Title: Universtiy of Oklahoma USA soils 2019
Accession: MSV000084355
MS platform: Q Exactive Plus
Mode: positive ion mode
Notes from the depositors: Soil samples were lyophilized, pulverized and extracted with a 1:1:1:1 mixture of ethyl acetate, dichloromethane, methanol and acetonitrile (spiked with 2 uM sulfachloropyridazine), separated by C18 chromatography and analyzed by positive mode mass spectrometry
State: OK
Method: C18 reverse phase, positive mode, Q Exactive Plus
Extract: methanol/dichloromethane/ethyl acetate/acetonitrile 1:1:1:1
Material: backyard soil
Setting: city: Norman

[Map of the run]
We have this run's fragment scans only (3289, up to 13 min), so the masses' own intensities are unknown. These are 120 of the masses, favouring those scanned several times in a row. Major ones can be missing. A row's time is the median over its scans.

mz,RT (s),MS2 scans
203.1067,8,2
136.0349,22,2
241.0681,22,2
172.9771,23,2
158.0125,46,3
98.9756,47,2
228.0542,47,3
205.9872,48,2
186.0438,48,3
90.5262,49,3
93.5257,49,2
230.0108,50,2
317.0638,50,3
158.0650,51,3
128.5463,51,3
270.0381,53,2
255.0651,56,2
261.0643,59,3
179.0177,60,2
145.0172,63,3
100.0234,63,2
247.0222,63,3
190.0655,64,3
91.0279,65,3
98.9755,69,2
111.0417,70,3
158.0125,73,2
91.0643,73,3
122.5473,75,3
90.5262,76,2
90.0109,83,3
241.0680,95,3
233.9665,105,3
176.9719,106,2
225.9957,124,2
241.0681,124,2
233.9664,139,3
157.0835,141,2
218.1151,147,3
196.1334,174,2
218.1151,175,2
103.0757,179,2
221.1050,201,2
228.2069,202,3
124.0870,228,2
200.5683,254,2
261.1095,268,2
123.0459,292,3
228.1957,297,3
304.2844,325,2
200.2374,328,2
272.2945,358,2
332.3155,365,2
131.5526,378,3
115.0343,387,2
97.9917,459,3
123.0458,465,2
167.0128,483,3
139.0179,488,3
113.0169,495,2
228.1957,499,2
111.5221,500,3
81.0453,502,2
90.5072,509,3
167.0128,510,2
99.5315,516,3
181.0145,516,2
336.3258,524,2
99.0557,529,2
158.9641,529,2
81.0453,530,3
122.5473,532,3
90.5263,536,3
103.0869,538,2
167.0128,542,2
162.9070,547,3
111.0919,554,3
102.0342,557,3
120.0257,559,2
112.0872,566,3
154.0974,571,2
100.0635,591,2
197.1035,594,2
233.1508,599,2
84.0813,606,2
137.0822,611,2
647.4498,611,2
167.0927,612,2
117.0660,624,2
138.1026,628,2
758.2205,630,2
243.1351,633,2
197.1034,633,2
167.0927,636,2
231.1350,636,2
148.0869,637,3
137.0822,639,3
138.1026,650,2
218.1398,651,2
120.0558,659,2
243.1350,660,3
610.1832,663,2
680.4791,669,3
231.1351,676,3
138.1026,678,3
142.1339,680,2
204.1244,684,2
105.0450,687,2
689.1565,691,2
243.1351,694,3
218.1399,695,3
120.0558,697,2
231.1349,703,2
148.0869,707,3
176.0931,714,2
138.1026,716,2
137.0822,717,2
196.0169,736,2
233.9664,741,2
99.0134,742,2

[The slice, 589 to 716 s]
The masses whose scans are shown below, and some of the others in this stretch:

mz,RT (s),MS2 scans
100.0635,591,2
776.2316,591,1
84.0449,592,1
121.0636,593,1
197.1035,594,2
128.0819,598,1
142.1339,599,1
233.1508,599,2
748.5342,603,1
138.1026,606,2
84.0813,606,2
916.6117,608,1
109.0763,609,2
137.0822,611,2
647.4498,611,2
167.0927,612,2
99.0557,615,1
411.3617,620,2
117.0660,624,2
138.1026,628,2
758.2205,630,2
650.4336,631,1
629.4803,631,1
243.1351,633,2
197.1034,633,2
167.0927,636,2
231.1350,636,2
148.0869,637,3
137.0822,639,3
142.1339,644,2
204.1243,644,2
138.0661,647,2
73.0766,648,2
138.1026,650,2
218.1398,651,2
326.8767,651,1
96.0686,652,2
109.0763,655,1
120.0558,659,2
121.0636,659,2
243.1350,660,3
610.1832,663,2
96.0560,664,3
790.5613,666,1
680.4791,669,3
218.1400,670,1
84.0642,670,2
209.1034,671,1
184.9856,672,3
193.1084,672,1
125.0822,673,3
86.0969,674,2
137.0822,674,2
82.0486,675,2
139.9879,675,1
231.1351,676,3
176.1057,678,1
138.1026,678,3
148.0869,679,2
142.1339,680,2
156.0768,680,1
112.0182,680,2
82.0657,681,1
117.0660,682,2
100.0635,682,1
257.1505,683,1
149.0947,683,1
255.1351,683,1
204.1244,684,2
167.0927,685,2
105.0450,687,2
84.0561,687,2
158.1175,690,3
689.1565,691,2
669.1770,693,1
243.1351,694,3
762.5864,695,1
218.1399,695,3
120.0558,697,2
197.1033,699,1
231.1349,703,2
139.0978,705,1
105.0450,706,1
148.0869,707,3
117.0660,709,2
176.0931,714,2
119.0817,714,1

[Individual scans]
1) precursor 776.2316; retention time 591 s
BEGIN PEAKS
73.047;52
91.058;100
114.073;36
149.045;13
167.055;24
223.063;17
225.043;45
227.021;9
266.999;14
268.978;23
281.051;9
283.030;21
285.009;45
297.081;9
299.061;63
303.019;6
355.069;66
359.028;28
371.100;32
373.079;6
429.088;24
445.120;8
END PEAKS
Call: Likely siloxane background ion. (p = 0.95)

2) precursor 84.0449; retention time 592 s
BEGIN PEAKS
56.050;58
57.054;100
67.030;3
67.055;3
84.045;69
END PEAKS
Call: Precursor loses CO to 56.050. Low-mass fragments fit 56.050 C3H6N+.

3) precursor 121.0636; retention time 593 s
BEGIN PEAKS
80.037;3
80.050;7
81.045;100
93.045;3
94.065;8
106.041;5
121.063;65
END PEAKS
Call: Low-mass fragments fit 81.045 C4H5N2+, 80.050 C5H6N+.

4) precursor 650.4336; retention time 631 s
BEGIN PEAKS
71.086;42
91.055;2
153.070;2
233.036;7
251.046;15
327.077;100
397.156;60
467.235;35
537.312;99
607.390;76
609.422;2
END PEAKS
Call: Low-mass fragments fit 71.086 C5H11+. Tentative formulas, best first: C40H61NO4P+ 0.18.

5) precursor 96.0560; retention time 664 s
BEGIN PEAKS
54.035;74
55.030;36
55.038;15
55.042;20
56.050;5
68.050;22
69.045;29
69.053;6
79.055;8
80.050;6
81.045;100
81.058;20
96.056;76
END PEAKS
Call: Tentative composition C4H6N3+. (p = 0.70).
Candidates for C4H5N3 [M+H]+, with the chance of each: 2-aminopyrimidine, Nc1ncccn1 14%; not listed 86%
Fragment ions: 54.035 C3H4N+ (CH2N2 lost); 55.030 C2H3N2+ (C2H3N lost); 56.050 C3H6N+ (CN2 lost); 69.045 C3H5N2+ (HCN lost); 96.056 C4H6N3+ precursor

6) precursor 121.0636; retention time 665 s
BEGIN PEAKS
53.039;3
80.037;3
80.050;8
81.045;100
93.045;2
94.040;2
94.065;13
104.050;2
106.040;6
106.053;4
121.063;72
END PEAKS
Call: Low-mass fragments fit 106.040 C5H4N3+, 81.045 C4H5N2+, 80.050 C5H6N+.

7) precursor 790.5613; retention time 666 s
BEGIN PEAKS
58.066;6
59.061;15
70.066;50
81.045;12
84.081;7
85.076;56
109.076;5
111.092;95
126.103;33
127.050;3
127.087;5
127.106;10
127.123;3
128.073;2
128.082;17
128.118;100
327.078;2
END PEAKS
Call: Low-mass fragments fit 128.118 C6H14N3+, 128.082 C5H10N3O+, 126.103 C6H12N3+, 111.092 C6H11N2+, 109.076 C6H9N2+, 85.076 C4H9N2+, 84.081 C5H10N+, 81.045 C4H5N2+, 70.066 C4H8N+, 59.061 C2H7N2+, 58.066 C3H8N+.

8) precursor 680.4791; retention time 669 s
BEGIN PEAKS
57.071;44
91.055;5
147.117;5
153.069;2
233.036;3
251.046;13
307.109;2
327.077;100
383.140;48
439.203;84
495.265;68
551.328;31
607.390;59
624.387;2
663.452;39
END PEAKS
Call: [M+NH4]+ of C42H63O4P, probably Tris(2,4-di-tert-butylphenyl)phosphate, CC(C)(C)c1ccc(OP(=O)(Oc2ccc(C(C)(C)C)cc2C(C)(C)C)Oc2ccc(C(C)(C)C)cc2C(C)(C)C)c(C(C)(C)C)c1. (p = 0.71). Class: Organic phosphoric acids and derivatives.
Candidates for C42H63O4P [M+NH4]+, with the chance of each: Tris(2,4-di-tert-butylphenyl)phosphate, CC(C)(C)c1ccc(OP(=O)(Oc2ccc(C(C)(C)C)cc2C(C)(C)C)Oc2ccc(C(C)(C)C)cc2C(C)(C)C)c(C(C)(C)C)c1 71%; not listed 29%
Fragment ions: 57.071 C4H9+ (*C(C)(C)C); 91.055 C7H7+; 147.117 C11H15+; 327.077 C18H16O4P+; 383.140 C22H24O4P+; 439.203 C26H32O4P+; 495.265 C30H40O4P+ (C12H27N lost); 551.328 C34H48O4P+ (C8H19N lost); 607.390 C38H56O4P+ (C4H11N lost); 663.452 C42H64O4P+ (NH3 lost)

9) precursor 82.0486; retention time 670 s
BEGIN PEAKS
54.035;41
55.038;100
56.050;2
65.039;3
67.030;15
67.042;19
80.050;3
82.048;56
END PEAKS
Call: Precursor loses HCN to 55.038.

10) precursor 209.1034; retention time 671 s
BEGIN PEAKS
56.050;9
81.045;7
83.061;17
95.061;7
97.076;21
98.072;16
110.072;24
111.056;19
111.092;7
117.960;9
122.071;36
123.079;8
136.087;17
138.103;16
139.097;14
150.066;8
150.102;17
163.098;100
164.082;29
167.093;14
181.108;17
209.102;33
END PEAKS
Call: Likely formula C9H12N4O2 ([M+H]+, ion C9H13N4O2+). (p = 0.77).
Fragment ions: 56.050 C3H6N+ (C6H7N3O2 lost); 81.045 C4H5N2+ (C5H8N2O2 lost); 83.061 C4H7N2+ (C5H6N2O2 lost); 95.061 C5H7N2+ (C4H6N2O2 lost); 97.076 C5H9N2+ (C4H4N2O2 lost); 98.072 C4H8N3+ (C5H5NO2 lost); 110.072 C5H8N3+ (C4H5NO2 lost); 111.056 C5H7N2O+ (C4H6N2O lost); 111.092 C6H11N2+ (C3H2N2O2 lost); 122.071 C6H8N3+ (C3H5NO2 lost); 136.087 C7H10N3+ (C2H3NO2 lost); 138.103 C7H12N3+ (C2HNO2 lost); 139.097 C6H11N4+ (C3H2O2 lost); 150.066 C7H8N3O+ (C2H5NO lost); 150.102 C8H12N3+ (CHNO2 lost); 163.098 C8H11N4+ (CH2O2 lost); 164.082 C8H10N3O+ (CH3NO lost); 167.093 C7H11N4O+ (C2H2O lost); 181.108 C8H13N4O+ (CO lost); 209.102 C9H13N4O2+ precursor

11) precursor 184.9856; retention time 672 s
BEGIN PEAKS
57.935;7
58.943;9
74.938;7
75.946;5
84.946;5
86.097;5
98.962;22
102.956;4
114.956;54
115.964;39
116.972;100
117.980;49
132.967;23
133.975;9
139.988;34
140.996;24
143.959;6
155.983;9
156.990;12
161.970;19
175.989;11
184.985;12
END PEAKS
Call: Likely inorganic or metal-containing ion. (p = 0.80)

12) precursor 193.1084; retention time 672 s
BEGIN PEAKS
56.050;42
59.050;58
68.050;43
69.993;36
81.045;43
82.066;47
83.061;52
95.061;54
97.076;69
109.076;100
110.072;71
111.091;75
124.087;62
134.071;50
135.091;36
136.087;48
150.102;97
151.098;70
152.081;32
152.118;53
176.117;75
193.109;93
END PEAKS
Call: Tentative composition C9H13N4O+. Another ion of the same compound would help confirm this. (p = 0.77).
Fragment ions: 56.050 C3H6N+ (C6H7N3O lost); 59.050 C3H7O+ (C6H6N4 lost); 68.050 C4H6N+ (C5H7N3O lost); 81.045 C4H5N2+ (C5H8N2O lost); 82.066 C5H8N+ (C4H5N3O lost); 83.061 C4H7N2+ (C5H6N2O lost); 95.061 C5H7N2+ (C4H6N2O lost); 97.076 C5H9N2+ (C4H4N2O lost); 109.076 C6H9N2+ (C3H4N2O lost); 110.072 C5H8N3+ (C4H5NO lost); 111.091 C6H11N2+ (C3H2N2O lost); 124.087 C6H10N3+ (C3H3NO lost); 134.071 C7H8N3+ (C2H5NO lost); 135.091 C8H11N2+ (CH2N2O lost); 136.087 C7H10N3+ (C2H3NO lost); 150.102 C8H12N3+ (HNCO lost); 151.098 C7H11N4+ (C2H2O lost); 193.109 C9H13N4O+ precursor

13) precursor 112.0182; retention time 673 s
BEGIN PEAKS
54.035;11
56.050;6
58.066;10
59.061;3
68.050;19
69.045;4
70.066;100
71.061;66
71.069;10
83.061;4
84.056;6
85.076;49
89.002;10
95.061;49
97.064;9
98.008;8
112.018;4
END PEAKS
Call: Not annotated.

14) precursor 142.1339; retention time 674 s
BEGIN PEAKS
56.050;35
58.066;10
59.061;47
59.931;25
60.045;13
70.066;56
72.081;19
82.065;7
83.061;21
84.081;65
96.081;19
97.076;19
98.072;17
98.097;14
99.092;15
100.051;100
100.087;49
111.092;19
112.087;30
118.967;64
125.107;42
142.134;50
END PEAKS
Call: Composition C7H16N3+; not identified further. (p = 0.99).
Fragment ions: 56.050 C3H6N+ (C4H10N2 lost); 58.066 C3H8N+ (C4H8N2 lost); 59.061 C2H7N2+ (C5H9N lost); 70.066 C4H8N+ (C3H8N2 lost); 72.081 C4H10N+ (C3H6N2 lost); 82.065 C5H8N+ (C2H8N2 lost); 83.061 C4H7N2+ (C3H9N lost); 84.081 C5H10N+ (C2H6N2 lost); 96.081 C6H10N+ (CH6N2 lost); 97.076 C5H9N2+ (C2H7N lost); 98.072 C4H8N3+ (C3H8 lost); 98.097 C6H12N+ (CH4N2 lost); 99.092 C5H11N2+ (C2H5N lost); 100.087 C4H10N3+ (C3H6 lost); 111.092 C6H11N2+ (CH5N lost); 112.087 C5H10N3+ (C2H6 lost); 125.107 C7H13N2+ (NH3 lost); 142.134 C7H16N3+ precursor

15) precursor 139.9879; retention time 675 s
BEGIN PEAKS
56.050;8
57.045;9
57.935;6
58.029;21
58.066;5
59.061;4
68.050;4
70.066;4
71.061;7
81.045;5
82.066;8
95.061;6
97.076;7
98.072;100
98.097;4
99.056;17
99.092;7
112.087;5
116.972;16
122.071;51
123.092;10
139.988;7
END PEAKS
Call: No confident match or formula.

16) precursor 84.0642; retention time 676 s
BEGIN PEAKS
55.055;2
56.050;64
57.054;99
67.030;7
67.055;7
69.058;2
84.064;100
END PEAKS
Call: Precursor loses HCN to 57.054.

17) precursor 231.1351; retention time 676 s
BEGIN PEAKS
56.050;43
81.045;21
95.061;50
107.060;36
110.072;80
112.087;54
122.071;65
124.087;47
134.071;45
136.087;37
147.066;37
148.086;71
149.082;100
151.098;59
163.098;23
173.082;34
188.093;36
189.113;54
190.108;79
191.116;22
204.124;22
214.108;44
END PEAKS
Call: Precursor loses NH3 to 214.108, HCN to 204.124. Tentative formulas, best first: C11H15N6+ 0.70. Assuming C11H15N6+: peaks explained: 214.108 C11H12N5+, 190.108 C9H12N5+, 189.113 C10H13N4+, 188.093 C9H10N5+, 173.082 C9H9N4+, 163.098 C8H11N4+, 151.098 C7H11N4+, 149.082 C7H9N4+, 148.086 C8H10N3+, 147.066 C7H7N4+, 136.087 C7H10N3+, 134.071 C7H8N3+, 124.087 C6H10N3+, 122.071 C6H8N3+, 112.087 C5H10N3+, 110.072 C5H8N3+, 107.060 C6H7N2+, 95.061 C5H7N2+, 81.045 C4H5N2+, 56.050 C3H6N+.

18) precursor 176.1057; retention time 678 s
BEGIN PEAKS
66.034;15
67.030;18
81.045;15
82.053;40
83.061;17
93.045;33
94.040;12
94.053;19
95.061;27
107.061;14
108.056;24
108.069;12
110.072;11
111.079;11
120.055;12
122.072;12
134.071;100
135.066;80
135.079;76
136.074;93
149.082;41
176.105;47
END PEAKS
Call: Low-mass fragments fit 134.071 C7H8N3+, 122.072 C6H8N3+, 120.055 C6H6N3+, 110.072 C5H8N3+, 108.056 C5H6N3+, 107.061 C6H7N2+, 66.034 C4H4N+.

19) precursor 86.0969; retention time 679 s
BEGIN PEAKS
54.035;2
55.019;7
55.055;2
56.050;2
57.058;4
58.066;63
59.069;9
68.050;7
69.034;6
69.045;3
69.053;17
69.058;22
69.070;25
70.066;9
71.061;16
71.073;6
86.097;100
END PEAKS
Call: Likely formula C5H11N ([M+H]+, ion C5H12N+). (p = 0.78).
Fragment ions: 58.066 C3H8N+ (C2H4 lost); 69.070 C5H9+ (NH3 lost); 70.066 C4H8N+ (CH4 lost); 86.097 C5H12N+ precursor

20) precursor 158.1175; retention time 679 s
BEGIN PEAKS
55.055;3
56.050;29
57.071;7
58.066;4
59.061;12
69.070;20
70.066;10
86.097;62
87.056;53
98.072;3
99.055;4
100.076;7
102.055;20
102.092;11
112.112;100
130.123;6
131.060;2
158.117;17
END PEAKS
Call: Likely formula C8H15NO2 ([M+H]+, ion C8H16NO2+). (p = 0.86).
Candidates for C8H15NO2 [M+H]+, with the chance of each: 2-(ethenylamino)-4-methylpentanoic acid, C=CNC(CC(C)C)C(=O)O 13%; 2-methyl-4-(2-methylpropyl)-1,3-oxazolidin-5-one, CC(C)CC1NC(C)OC1=O 4%; not listed 83%
Fragment ions: 56.050 C3H6N+ (C5H10O2 lost); 57.071 C4H9+ (C4H7NO2 lost); 58.066 C3H8N+ (C5H8O2 lost); 69.070 C5H9+ (C3H7NO2 lost); 70.066 C4H8N+ (C4H8O2 lost); 86.097 C5H12N+ (C3H4O2 lost); 100.076 C5H10NO+ (C3H6O lost); 102.055 C4H8NO2+ (C4H8 lost); 102.092 C5H12NO+ (C3H4O lost); 112.112 C7H14N+ (CH2O2 lost); 130.123 C7H16NO+ (CO lost); 158.117 C8H16NO2+ precursor

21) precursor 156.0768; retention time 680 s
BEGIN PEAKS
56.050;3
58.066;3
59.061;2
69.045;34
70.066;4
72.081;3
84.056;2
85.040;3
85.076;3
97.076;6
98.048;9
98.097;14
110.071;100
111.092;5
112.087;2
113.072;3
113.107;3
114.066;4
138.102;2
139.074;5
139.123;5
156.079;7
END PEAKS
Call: Likely formula C6H9N3O2 ([M+H]+, ion C6H10N3O2+). (p = 0.86).
Candidates for C6H9N3O2 [M+H]+, with the chance of each: histidine, NC(Cc1c[nH]cn1)C(=O)O 13%; 3-(1-Pyrazolyl)-alanine, NC(Cn1cccn1)C(=O)O 7%; 2-(pyrazol-1-ylamino)propanoic acid, CC(Nn1cccn1)C(=O)O 7%; not listed 73%
Fragment ions: 69.045 C3H5N2+ (C3H5NO2 lost); 97.076 C5H9N2+ (CHNO2 lost); 110.071 C5H8N3+ (CH2O2 lost)

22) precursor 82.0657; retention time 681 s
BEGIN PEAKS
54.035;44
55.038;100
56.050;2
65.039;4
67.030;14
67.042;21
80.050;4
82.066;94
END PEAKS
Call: Likely formula C5H7N ([M+H]+, ion C5H8N+).

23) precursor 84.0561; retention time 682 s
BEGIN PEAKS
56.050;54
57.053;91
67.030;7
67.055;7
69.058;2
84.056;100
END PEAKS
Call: Low-mass fragments fit 67.055 C5H7+, 67.030 C3H3N2+, 56.050 C3H6N+.

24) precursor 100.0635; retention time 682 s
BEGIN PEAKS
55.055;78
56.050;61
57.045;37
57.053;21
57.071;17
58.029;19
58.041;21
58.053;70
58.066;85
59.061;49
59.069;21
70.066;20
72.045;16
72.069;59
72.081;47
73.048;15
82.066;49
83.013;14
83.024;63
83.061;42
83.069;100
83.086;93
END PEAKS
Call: Precursor loses CO to 72.069, C2H2O to 58.053. Low-mass fragments fit 83.061 C4H7N2+, 72.045 C3H6NO+, 70.066 C4H8N+, 59.061 C2H7N2+, 58.066 C3H8N+, 58.029 C2H4NO+, 57.045 C2H5N2+, 56.050 C3H6N+, 55.055 C4H7+.

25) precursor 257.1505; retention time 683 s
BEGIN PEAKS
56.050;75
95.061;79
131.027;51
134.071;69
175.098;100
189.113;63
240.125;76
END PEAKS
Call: Tentative composition C13H17N6+. (p = 0.68).
Candidates for C13H16N6 [M+H]+, with the chance of each: CCc1nn(-c2nc(C)cc(C#N)n2)c(CC)c1N 20%; 1-[bis(3-methylpyrazol-1-yl)methyl]-3-methylpyrazole, Cc1ccn(C(n2ccc(C)n2)n2ccc(C)n2)n1 7%; 1-[bis(3-methylpyrazol-1-yl)methyl]-5-methylpyrazole, Cc1ccn(C(n2ccc(C)n2)n2nccc2C)n1 3%; not listed 70%
Fragment ions: 56.050 C3H6N+; 95.061 C5H7N2+ (C8H10N4 lost); 134.071 C7H8N3+ (C6H9N3 lost); 175.098 C9H11N4+ (C4H6N2 lost); 189.113 C10H13N4+ (C3H4N2 lost); 240.125 C13H14N5+ (NH3 lost)

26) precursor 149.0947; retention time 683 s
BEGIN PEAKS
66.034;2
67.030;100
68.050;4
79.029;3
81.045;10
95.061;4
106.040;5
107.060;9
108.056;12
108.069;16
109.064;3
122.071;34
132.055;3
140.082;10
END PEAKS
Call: Low-mass fragments fit 122.071 C6H8N3+, 107.060 C6H7N2+, 106.040 C5H4N3+, 81.045 C4H5N2+.

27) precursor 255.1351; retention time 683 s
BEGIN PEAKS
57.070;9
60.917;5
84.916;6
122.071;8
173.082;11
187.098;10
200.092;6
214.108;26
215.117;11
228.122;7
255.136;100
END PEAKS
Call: Tentative composition C13H15N6+. (p = 0.56).
Fragment ions: 57.070 C4H9+ (C9H6N6 lost); 122.071 C6H8N3+ (C7H7N3 lost); 173.082 C9H9N4+ (C4H6N2 lost); 187.098 C10H11N4+ (C3H4N2 lost); 214.108 C11H12N5+ (C2H3N lost); 215.117 C11H13N5+•; 255.136 C13H15N6+ precursor

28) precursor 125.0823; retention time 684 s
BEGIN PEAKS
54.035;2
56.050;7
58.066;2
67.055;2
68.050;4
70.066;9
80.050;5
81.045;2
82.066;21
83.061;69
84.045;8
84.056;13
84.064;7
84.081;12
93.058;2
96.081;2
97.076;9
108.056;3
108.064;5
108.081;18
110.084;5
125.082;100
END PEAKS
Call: Tentative formulas, best first: C5H9N4+ 0.61. If right, neutral C5H8N4, [M+H]+. Assuming C5H9N4+: fragment formulas: 108.056 C5H6N3+, 84.056 C3H6N3+, 83.061 C4H7N2+, 70.066 C4H8N+, 68.050 C4H6N+, 56.050 C3H6N+.

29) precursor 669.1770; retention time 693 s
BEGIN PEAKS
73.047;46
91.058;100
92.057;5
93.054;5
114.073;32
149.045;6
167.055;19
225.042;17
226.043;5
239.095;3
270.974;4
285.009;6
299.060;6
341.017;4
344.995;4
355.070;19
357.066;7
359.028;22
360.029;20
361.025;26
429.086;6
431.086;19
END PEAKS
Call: Likely siloxane background ion. (p = 0.95)

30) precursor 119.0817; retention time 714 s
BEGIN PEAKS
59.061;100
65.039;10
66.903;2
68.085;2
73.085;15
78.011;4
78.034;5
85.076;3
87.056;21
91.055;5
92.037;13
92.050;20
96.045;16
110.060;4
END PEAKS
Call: Tentative composition C4H11N2O2+. (p = 0.83).
Fragment ions: 59.061 C2H7N2+ (C2H4O2 lost); 87.056 C3H7N2O+ (CH4O lost)

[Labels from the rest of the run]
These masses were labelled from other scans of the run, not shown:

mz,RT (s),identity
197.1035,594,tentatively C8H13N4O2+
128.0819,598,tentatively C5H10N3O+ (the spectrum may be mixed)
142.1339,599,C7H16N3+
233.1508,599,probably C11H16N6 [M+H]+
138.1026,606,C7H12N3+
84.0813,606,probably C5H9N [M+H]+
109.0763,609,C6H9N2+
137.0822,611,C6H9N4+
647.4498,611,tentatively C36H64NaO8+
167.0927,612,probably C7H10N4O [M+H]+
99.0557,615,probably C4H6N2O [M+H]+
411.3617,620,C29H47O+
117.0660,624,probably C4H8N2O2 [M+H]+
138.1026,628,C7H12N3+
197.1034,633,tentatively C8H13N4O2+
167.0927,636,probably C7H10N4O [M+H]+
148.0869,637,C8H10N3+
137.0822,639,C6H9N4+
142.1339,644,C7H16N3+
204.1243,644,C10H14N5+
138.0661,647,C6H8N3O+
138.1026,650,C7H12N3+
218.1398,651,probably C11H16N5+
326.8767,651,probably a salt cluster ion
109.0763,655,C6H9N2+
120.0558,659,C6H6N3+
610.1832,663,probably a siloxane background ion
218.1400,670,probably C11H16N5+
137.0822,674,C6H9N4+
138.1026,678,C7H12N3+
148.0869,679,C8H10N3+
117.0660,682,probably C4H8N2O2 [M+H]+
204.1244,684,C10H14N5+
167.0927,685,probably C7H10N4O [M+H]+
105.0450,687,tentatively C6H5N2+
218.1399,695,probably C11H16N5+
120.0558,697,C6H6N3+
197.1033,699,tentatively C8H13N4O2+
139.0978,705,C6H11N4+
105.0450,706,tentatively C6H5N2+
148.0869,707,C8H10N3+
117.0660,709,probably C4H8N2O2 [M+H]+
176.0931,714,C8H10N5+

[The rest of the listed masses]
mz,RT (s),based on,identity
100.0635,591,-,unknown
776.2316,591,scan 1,probably a siloxane background ion
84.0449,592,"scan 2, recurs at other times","unknown (perhaps background, or a peak's tail)"
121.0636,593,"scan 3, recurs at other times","unknown (perhaps background, or a peak's tail)"
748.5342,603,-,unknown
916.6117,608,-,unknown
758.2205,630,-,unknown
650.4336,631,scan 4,unknown
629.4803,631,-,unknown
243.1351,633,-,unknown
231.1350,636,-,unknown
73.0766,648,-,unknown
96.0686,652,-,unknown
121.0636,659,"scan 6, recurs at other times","unknown (perhaps background, or a peak's tail)"
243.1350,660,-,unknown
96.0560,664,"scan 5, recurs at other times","tentatively C4H6N3+ (perhaps background, or a peak's tail)"
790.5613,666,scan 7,unknown
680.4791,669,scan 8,"likely Tris(2,4-di-tert-butylphenyl)phosphate, C42H63O4P [M+NH4]+, usually a lab contaminant"
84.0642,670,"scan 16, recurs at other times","unknown (perhaps background, or a peak's tail)"
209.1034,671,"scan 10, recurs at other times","probably C9H12N4O2 [M+H]+ (perhaps background, or a peak's tail)"
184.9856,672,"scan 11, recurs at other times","probably an inorganic or metal-containing ion (perhaps background, or a peak's tail)"
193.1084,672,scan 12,tentatively C9H13N4O+
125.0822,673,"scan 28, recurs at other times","unknown (perhaps background, or a peak's tail)"
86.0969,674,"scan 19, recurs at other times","probably C5H11N [M+H]+ (perhaps background, or a peak's tail)"
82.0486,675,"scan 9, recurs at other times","unknown (perhaps background, or a peak's tail)"
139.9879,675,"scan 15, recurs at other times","unknown (perhaps background, or a peak's tail)"
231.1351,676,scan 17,unknown
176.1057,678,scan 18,unknown
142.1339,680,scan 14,C7H16N3+
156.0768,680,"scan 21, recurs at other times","probably C6H9N3O2 [M+H]+ (perhaps background, or a peak's tail)"
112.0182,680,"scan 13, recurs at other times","unknown (perhaps background, or a peak's tail)"
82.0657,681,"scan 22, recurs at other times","probably C5H7N [M+H]+ (perhaps background, or a peak's tail)"
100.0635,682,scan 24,unknown
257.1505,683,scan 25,tentatively C13H17N6+
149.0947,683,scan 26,unknown
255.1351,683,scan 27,tentatively C13H15N6+
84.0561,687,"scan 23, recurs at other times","unknown (perhaps background, or a peak's tail)"
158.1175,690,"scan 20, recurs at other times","probably C8H15NO2 [M+H]+ (perhaps background, or a peak's tail)"
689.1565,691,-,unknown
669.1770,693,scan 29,probably a siloxane background ion
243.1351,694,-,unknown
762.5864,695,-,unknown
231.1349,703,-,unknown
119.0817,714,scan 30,tentatively C4H11N2O2+